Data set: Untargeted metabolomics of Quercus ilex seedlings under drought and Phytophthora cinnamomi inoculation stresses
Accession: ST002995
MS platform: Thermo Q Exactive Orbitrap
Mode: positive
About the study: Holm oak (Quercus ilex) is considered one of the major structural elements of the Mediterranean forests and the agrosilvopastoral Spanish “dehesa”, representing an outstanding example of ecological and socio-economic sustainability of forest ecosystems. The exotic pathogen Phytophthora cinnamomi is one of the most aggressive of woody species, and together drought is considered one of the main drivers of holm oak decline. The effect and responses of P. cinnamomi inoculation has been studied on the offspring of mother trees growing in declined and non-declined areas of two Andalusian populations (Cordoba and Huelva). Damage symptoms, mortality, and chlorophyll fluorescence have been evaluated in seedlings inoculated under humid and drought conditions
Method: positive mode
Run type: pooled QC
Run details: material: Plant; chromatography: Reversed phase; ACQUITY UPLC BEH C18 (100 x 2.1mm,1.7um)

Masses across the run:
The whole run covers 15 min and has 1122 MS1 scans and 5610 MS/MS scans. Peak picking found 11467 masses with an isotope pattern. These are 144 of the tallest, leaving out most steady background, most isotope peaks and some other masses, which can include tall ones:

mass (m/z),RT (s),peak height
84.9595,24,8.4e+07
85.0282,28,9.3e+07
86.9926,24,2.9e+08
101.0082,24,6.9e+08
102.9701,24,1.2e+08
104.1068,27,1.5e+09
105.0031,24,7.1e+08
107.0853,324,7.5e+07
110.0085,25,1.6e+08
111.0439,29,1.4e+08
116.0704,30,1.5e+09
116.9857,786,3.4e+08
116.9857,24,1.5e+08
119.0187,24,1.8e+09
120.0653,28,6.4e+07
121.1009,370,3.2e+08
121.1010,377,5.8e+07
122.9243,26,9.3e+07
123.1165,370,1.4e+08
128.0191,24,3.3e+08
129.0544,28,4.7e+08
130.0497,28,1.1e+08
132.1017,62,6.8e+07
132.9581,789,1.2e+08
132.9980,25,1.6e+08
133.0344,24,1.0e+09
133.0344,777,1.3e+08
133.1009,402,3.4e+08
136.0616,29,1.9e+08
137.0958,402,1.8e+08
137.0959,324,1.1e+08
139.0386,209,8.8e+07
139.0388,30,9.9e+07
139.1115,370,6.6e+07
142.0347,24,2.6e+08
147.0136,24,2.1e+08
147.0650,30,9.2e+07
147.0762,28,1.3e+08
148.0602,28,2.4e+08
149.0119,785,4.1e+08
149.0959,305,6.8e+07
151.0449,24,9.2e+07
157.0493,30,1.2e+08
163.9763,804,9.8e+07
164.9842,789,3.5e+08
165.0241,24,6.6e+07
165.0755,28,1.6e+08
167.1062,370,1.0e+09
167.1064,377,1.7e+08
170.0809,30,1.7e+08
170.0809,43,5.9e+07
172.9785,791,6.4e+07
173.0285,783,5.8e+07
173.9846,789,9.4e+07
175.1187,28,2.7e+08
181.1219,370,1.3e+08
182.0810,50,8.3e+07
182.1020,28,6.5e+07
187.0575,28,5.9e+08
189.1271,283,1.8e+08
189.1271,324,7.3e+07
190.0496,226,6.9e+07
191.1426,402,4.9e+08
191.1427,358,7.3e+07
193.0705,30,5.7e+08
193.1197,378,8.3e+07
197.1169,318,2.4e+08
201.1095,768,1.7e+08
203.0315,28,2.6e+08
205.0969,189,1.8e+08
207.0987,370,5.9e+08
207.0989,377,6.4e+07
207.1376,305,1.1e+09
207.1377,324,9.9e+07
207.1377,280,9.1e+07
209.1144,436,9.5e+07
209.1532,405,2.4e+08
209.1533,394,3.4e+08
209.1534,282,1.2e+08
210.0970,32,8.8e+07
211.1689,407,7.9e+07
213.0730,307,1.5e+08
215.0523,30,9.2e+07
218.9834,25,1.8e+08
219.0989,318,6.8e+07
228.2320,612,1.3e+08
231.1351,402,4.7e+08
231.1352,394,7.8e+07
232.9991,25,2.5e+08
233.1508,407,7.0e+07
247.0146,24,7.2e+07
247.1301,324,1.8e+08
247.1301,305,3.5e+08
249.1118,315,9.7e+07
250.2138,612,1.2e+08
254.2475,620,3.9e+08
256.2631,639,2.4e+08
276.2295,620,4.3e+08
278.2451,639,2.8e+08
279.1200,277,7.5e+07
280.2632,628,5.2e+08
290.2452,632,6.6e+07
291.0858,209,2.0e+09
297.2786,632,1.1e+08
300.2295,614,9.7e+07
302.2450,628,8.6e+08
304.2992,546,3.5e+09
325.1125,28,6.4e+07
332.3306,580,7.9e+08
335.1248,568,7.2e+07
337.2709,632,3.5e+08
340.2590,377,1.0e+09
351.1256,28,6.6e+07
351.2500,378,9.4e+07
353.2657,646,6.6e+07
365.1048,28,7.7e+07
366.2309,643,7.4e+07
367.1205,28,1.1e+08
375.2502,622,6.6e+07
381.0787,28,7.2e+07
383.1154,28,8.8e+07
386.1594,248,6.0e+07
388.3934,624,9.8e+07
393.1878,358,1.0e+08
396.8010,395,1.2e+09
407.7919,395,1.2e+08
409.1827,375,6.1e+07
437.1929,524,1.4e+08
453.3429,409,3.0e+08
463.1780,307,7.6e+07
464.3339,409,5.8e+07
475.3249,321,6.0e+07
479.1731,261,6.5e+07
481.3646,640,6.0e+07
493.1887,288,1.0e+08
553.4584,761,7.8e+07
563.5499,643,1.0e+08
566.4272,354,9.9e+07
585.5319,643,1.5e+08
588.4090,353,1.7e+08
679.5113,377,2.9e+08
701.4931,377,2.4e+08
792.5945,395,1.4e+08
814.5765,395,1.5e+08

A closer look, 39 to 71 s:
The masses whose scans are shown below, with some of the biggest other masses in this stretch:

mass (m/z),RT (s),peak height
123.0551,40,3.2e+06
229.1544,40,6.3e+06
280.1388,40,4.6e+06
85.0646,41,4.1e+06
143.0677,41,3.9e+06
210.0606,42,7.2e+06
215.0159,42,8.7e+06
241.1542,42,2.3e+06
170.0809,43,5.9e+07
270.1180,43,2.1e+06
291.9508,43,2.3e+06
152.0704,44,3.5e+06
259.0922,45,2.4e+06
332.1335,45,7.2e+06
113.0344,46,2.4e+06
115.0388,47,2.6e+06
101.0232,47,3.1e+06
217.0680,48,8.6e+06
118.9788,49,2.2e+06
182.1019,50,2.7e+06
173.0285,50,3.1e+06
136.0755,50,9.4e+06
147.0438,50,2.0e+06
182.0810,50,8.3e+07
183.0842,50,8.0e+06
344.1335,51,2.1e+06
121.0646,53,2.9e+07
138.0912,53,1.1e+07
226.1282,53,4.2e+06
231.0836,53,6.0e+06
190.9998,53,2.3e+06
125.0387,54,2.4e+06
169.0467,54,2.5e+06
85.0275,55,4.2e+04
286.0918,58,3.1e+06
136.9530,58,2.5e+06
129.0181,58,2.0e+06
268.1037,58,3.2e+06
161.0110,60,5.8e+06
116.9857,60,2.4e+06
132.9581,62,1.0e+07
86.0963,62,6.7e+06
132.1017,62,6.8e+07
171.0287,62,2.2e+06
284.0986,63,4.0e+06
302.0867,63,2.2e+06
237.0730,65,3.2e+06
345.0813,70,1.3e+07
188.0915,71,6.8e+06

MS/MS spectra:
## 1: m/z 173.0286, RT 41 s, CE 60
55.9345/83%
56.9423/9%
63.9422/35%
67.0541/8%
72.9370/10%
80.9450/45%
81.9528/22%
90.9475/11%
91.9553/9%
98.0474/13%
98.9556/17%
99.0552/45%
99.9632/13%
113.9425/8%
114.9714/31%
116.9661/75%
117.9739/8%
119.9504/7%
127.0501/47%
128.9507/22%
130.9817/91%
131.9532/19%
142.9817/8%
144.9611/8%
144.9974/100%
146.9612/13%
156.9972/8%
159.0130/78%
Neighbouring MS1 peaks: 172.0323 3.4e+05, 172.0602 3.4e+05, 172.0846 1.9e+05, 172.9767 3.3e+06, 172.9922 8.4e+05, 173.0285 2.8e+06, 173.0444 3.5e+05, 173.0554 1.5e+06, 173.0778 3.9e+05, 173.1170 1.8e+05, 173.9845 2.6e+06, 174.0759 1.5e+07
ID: Likely inorganic or metal-containing ion. The spectrum may be mixed.

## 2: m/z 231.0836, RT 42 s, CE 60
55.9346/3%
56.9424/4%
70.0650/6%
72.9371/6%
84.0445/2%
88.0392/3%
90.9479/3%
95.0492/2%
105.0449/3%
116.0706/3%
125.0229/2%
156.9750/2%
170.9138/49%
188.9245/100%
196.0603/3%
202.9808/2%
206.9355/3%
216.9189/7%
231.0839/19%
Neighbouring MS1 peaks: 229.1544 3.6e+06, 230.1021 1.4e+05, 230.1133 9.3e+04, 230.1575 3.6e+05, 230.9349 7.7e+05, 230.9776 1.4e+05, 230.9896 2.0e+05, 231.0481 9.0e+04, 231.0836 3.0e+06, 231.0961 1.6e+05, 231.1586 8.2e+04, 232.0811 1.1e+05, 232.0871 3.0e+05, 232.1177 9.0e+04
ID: The ion is C8H16NaO6+. Another ion of the same compound would help confirm this. Some main peaks are unassigned, so the spectrum may be mixed.

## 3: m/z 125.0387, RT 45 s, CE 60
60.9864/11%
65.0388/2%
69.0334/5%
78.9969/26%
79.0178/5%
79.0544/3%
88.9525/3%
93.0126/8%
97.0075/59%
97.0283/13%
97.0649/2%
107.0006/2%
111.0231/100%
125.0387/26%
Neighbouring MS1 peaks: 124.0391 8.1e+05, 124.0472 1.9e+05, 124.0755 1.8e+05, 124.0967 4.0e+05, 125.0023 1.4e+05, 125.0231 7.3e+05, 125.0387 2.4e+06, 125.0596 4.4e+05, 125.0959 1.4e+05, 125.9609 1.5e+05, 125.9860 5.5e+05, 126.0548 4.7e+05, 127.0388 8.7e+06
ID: Reads as aluminium adduct ion (AlC2H10O4+).

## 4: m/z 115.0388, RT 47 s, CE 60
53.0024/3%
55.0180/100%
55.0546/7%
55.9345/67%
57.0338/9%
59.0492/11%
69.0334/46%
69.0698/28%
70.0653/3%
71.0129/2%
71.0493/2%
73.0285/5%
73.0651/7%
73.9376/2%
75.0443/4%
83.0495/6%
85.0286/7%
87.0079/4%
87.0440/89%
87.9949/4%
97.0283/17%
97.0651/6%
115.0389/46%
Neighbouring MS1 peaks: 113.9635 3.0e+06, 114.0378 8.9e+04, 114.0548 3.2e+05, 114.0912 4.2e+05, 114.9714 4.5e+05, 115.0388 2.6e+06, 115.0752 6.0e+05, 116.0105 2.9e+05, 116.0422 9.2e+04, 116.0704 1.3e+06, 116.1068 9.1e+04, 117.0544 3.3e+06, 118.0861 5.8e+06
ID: Ion C5H7O3+, likely [M+H]+ of C5H6O3; structure open.
Peak formulas, by exact mass:
- 115.0389 precursor
- 97.0283 C5H5O2+ (loss of H2O)
- 87.0440 C4H7O2+ (loss of CO)
- 85.0286 C4H5O2+ (loss of CH2O)
- 73.0285 C3H5O2+ (loss of C2H2O)
- 69.0334 C4H5O+ (loss of CH2O2)
- 59.0492 C3H7O+ (loss of C2O2)
- 57.0338 C3H5O+ (loss of C2H2O2)
- 55.0180 C3H3O+ (loss of C2H4O2)
Candidates for C5H6O3 [M+H]+, with the chance of each:
- CC1=C(O)C(=O)CO1: 6%
- 1,4-dioxepin-6-one, O=C1COC=COC1: 4%
- methyl 2-oxobut-3-enoate, C=CC(=O)C(=O)OC: 3%
- not listed: 87%

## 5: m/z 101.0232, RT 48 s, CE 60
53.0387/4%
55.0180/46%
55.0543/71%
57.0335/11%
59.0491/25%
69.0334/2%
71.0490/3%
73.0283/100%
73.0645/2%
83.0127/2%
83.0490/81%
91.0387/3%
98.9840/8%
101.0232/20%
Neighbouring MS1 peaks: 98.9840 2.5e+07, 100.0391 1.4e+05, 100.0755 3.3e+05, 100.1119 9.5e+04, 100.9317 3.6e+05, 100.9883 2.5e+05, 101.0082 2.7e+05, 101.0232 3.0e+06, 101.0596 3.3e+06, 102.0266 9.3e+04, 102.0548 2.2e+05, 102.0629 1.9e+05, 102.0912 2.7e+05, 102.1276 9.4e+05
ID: Ion C4H5O3+, likely [M+H]+ of C4H4O3; structure open. The spectrum may be mixed.

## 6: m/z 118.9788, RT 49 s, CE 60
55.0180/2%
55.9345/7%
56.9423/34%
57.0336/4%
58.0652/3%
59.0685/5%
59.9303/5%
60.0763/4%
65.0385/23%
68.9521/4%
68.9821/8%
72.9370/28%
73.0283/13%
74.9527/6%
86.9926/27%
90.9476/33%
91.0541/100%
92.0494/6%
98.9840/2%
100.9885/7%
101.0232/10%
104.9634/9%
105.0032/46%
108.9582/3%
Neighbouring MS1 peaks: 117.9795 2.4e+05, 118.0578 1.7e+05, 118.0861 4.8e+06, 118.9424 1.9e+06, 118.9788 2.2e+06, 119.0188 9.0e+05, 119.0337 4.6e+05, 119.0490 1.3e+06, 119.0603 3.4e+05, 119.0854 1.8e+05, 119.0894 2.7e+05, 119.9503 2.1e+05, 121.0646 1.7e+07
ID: Mass differences fit C2H4 to 90.9476. No confident formula. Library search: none. The spectrum may be mixed.

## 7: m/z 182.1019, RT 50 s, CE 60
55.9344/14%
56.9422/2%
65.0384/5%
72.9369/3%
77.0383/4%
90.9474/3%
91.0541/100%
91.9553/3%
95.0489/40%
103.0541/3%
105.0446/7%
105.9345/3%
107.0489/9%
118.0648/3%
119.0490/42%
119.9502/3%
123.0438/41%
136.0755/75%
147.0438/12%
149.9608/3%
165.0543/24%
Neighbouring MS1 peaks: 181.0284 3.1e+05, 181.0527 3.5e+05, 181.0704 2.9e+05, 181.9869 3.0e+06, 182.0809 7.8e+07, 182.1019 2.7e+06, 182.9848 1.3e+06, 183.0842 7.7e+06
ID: Ion formula probably C6H16NO5+. Another ion of the same compound would help confirm this. Some main peaks are unassigned, so the spectrum may be mixed. The spectrum may be mixed.

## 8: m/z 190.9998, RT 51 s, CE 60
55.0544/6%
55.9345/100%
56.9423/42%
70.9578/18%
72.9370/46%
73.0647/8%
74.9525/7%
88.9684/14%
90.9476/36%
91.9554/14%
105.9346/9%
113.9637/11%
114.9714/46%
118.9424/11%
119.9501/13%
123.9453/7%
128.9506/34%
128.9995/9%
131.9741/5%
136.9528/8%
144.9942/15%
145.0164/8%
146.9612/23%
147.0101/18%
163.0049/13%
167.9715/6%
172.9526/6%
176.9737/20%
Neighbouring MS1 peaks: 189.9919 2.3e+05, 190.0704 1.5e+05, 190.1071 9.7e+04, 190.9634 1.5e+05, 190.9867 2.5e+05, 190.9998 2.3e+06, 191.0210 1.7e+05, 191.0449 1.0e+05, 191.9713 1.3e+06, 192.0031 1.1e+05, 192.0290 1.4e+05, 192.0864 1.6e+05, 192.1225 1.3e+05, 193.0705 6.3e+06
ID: Likely inorganic or metal-containing ion.

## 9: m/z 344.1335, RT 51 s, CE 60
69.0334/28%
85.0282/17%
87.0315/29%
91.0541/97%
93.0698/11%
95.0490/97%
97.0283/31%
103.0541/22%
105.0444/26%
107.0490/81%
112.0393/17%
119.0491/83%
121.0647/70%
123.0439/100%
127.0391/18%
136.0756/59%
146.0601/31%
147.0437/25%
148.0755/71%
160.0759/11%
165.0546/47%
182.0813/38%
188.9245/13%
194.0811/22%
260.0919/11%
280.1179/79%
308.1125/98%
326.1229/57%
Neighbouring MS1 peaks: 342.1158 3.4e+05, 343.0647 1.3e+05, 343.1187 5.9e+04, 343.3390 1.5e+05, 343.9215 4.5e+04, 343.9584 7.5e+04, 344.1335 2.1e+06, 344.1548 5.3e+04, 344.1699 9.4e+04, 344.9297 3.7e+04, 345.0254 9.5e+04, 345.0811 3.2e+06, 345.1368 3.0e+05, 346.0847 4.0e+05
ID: Likely N-Fructosyl tyrosine, O=C(O)C(Cc1ccc(O)cc1)NCC1(O)OC(CO)C(O)C1O or a close isomer (C15H21NO8, [M+H]+). Class: Carboxylic acids and derivatives.
Peak formulas, by exact mass:
- 326.1229 C15H20NO7+ (loss of H2O)
- 308.1125 C15H18NO6+ (loss of 2 H2O)
- 280.1179 C14H18NO5+ (loss of CH2O2 + H2O)
- 260.0919 C14H14NO4+
- 194.0811 C10H12NO3+ (loss of C5H10O5)
- 182.0813 C9H12NO3+ (loss of C6H10O5)
- 165.0546 C9H9O3+ (loss of C6H13NO5)
- 160.0759 C10H10NO+ (loss of C5H12O7)
- 148.0755 C9H10NO+ (loss of C6H12O7)
- 147.0437 C9H7O2+ (loss of C6H15NO6)
- 146.0601 C9H8NO+ (loss of C6H14O7)
- 136.0756 C8H10NO+
- 127.0391 C6H7O3+
- 123.0439 C7H7O2+
- 121.0647 C8H9O+
- 119.0491 C8H7O+
- 112.0393 C5H6NO2+
- 107.0490 C7H7O+
- 103.0541 C8H7+
- 97.0283 C5H5O2+
- 95.0490 C6H7O+
- 93.0698 C7H9+
- 91.0541 C7H7+
- 85.0282 C4H5O2+
- 69.0334 C4H5O+
Candidates for C15H21NO8 [M+H]+, with the chance of each:
- N-Fructosyl tyrosine, O=C(O)C(Cc1ccc(O)cc1)NCC1(O)OC(CO)C(O)C1O: 24%
- N-(1-deoxy-fructopyranos-1-yl)-tyrosine betaine, O=C(O)C(Cc1ccc(O)cc1)NCC1(O)OCC(O)C(O)C1O: 9%
- O=C(O)C(Cc1ccc(O)cc1)NC1(CO)OC(CO)C(O)C1O: 3%
- not listed: 64%

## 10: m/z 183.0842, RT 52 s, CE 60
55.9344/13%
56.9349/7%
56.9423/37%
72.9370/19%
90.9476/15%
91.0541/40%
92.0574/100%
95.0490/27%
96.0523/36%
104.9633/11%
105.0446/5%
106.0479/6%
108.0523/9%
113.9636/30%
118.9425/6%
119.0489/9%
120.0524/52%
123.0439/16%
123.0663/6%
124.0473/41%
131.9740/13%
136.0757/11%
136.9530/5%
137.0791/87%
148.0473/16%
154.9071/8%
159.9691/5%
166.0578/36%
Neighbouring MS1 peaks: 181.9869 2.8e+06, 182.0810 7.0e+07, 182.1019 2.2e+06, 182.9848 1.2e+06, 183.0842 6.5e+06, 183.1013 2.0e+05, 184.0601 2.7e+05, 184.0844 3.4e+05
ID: The ion is C9H12NO3+. The selected precursor is its M+1 isotope peak.

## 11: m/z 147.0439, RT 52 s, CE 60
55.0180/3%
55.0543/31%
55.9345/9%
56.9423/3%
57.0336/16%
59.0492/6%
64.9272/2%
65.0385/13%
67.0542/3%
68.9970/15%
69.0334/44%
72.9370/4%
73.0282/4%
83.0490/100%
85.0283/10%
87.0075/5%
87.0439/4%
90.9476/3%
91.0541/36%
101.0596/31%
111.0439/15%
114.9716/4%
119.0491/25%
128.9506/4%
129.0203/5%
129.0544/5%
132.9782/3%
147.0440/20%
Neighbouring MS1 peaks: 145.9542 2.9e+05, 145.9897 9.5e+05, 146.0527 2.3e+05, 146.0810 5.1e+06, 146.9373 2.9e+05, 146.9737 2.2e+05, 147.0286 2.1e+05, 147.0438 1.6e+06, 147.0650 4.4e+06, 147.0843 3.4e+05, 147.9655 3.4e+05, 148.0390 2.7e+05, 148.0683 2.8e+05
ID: Ion formula probably C9H7O2+. May be an in-source fragment. The spectrum may be mixed.

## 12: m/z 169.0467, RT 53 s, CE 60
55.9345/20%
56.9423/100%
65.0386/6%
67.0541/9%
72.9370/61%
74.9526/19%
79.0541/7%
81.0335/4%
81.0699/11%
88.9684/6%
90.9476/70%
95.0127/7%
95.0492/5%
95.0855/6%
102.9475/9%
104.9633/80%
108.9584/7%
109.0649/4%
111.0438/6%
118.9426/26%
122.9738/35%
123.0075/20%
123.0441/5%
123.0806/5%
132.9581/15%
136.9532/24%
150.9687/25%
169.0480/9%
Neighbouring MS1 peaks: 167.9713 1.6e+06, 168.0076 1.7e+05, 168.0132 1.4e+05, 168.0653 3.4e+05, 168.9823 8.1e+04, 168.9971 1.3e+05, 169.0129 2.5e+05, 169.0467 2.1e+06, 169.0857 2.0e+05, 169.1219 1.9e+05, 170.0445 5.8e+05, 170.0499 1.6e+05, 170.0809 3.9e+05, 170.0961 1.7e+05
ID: Ion formula probably C6H10NaO4+. Some main peaks are unassigned, so the spectrum may be mixed.

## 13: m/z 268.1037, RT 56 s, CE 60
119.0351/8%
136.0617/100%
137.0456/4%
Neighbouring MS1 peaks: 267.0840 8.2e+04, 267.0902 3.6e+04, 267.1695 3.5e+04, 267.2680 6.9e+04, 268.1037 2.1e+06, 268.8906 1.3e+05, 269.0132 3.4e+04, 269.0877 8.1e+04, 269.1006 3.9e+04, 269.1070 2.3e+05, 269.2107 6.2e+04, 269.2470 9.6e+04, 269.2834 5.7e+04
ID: Likely Adenosine, Nc1ncnc2c1ncn2C1OC(CO)C(O)C1O (C10H13N5O4, [M+H]+).
Peak formulas, by exact mass:
- 136.0617 C5H6N5+ protonated adenine
- 119.0351 C5H3N4+ (loss of C5H11NO4)
Candidates for C10H13N5O4 [M+H]+, with the chance of each:
- Adenosine, Nc1ncnc2c1ncn2C1OC(CO)C(O)C1O: 84%
- not listed: 16%

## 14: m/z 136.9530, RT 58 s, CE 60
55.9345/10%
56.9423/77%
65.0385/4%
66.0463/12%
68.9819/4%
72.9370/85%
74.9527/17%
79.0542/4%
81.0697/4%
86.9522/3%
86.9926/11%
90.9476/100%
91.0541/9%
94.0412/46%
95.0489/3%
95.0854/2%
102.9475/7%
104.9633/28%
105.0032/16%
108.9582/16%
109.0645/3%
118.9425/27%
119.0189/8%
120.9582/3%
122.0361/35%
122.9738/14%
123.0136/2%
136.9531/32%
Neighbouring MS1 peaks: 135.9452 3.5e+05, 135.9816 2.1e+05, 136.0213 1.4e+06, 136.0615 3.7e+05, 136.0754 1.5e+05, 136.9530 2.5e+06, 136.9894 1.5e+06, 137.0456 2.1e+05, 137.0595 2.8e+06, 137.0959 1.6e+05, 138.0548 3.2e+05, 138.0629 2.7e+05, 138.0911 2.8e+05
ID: Likely inorganic or metal-containing ion. The spectrum may be mixed.

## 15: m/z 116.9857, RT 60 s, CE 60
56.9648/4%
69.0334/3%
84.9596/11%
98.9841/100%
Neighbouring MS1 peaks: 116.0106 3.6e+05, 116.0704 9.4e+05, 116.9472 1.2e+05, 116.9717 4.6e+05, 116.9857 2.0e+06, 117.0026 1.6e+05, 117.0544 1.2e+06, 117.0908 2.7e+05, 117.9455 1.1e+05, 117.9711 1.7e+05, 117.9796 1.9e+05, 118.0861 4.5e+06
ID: Likely inorganic or metal-containing ion. The spectrum may be mixed.

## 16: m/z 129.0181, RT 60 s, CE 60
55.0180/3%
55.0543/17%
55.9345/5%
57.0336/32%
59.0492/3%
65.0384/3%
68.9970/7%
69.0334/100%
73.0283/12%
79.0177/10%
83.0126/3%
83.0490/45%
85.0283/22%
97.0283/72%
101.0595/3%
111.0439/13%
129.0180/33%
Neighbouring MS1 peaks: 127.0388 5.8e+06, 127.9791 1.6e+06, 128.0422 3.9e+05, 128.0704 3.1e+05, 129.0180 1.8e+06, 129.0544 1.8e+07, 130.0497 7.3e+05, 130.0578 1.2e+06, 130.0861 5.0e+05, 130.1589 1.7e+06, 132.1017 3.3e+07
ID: Ion C5H5O4+, likely [M+H]+ of C5H4O4; structure open. The spectrum may be mixed.
Peak formulas, by exact mass:
- 129.0180 precursor
- 85.0283 C4H5O2+ (loss of CO2)
- 73.0283 C3H5O2+ (loss of C2O2)
- 68.9970 C3HO2+ (loss of C2H4O2)
- 57.0336 C3H5O+ (loss of C2O3)
Candidates for C5H4O4 [M+H]+, with the chance of each:
- O=c1cc(O)occ1O (in silico): 12%
- 4,6-dihydrofuro[3,4-d][1,3]dioxol-2-one, O=c1oc2c(o1)COC2: 8%
- 3,5-dihydroxypyran-2-one, O=c1occ(O)cc1O: 7%
- 3,6-dihydrofuro[3,4-c]dioxol-4-one, O=C1OCC2=C1COO2: 4%
- 6H-furo[3,4-d][1,3]dioxol-4-one, O=C1OCC2=C1OCO2: 4%
- not listed: 65%

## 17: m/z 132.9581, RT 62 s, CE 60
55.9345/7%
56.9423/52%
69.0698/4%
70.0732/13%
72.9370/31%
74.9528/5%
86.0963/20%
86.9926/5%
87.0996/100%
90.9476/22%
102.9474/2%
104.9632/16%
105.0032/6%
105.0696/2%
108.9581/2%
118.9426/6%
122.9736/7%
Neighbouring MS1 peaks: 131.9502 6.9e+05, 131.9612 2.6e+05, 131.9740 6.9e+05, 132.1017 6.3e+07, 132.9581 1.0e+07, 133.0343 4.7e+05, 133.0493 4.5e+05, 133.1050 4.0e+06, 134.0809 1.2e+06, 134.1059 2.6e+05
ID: Likely inorganic or metal-containing ion. A better scan would help confirm this.

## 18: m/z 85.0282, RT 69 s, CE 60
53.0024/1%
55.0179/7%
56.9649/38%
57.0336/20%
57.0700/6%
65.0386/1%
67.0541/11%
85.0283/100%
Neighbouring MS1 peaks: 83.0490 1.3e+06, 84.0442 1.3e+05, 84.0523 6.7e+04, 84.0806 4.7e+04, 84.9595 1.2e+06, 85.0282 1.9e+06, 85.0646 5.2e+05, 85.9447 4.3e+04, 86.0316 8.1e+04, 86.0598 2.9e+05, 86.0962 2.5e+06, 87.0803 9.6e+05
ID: Ion C4H5O2+, likely [M+H]+ of C4H4O2; structure open.

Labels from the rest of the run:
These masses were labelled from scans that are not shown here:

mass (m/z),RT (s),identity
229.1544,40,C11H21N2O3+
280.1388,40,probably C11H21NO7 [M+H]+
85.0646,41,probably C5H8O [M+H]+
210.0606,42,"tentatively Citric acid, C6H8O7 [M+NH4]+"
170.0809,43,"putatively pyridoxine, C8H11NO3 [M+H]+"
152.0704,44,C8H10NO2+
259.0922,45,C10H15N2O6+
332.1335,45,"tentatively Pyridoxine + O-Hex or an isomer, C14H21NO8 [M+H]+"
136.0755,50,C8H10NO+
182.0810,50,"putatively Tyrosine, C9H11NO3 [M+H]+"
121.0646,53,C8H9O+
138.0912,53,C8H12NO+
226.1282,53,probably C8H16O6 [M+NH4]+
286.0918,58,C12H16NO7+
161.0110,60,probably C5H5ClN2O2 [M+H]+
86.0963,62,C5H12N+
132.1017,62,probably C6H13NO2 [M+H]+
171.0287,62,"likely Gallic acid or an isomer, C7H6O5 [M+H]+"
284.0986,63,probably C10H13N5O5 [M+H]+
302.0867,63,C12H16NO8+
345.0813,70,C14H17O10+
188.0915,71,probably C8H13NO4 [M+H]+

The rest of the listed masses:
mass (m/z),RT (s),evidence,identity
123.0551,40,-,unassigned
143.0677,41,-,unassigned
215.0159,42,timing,probably [M+Na]+ of the molecule that gives 210.0606 (tentatively Citric acid)
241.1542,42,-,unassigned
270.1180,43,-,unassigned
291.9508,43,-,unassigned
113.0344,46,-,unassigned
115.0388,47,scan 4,probably C5H6O3 [M+H]+
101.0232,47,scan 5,probably C4H4O3 [M+H]+ (the spectrum may be mixed)
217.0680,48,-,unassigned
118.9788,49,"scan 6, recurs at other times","unassigned (perhaps background, or a peak's tail)"
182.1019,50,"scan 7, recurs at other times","tentatively C6H16NO5+ (the spectrum may be mixed) (perhaps background, or a peak's tail)"
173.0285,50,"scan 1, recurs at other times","probably an inorganic or metal-containing ion (perhaps background, or a peak's tail)"
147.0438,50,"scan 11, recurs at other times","tentatively C9H7O2+ (the spectrum may be mixed) (perhaps background, or a peak's tail)"
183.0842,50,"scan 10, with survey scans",probably an isotope peak of 182.0810
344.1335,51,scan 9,"likely N-Fructosyl tyrosine or an isomer, C15H21NO8 [M+H]+"
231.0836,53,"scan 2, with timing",probably [M+Na]+ of the molecule that gives 226.1282 (C8H16O6)
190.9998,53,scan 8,probably an inorganic or metal-containing ion
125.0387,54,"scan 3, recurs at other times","probably an aluminium adduct ion (perhaps background, or a peak's tail)"
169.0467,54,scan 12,tentatively C6H10NaO4+ (the spectrum may be mixed)
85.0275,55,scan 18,probably C4H4O2 [M+H]+
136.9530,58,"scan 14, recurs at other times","probably an inorganic or metal-containing ion (perhaps background, or a peak's tail)"
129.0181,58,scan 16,probably C5H4O4 [M+H]+ (the spectrum may be mixed)
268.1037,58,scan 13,"likely Adenosine, C10H13N5O4 [M+H]+"
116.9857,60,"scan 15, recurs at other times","probably an inorganic or metal-containing ion (perhaps background, or a peak's tail)"
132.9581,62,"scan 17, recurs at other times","probably an inorganic or metal-containing ion (perhaps background, or a peak's tail)"
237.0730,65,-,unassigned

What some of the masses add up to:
- At 42 s, 2 masses probably come from one molecule, tentatively Citric acid (C6H8O7): 210.0606 [M+NH4]+ and 215.0159 [M+Na]+.
- At 53 s, 2 masses probably come from one molecule, C8H16O6: 226.1282 [M+NH4]+ and 231.0836 [M+Na]+.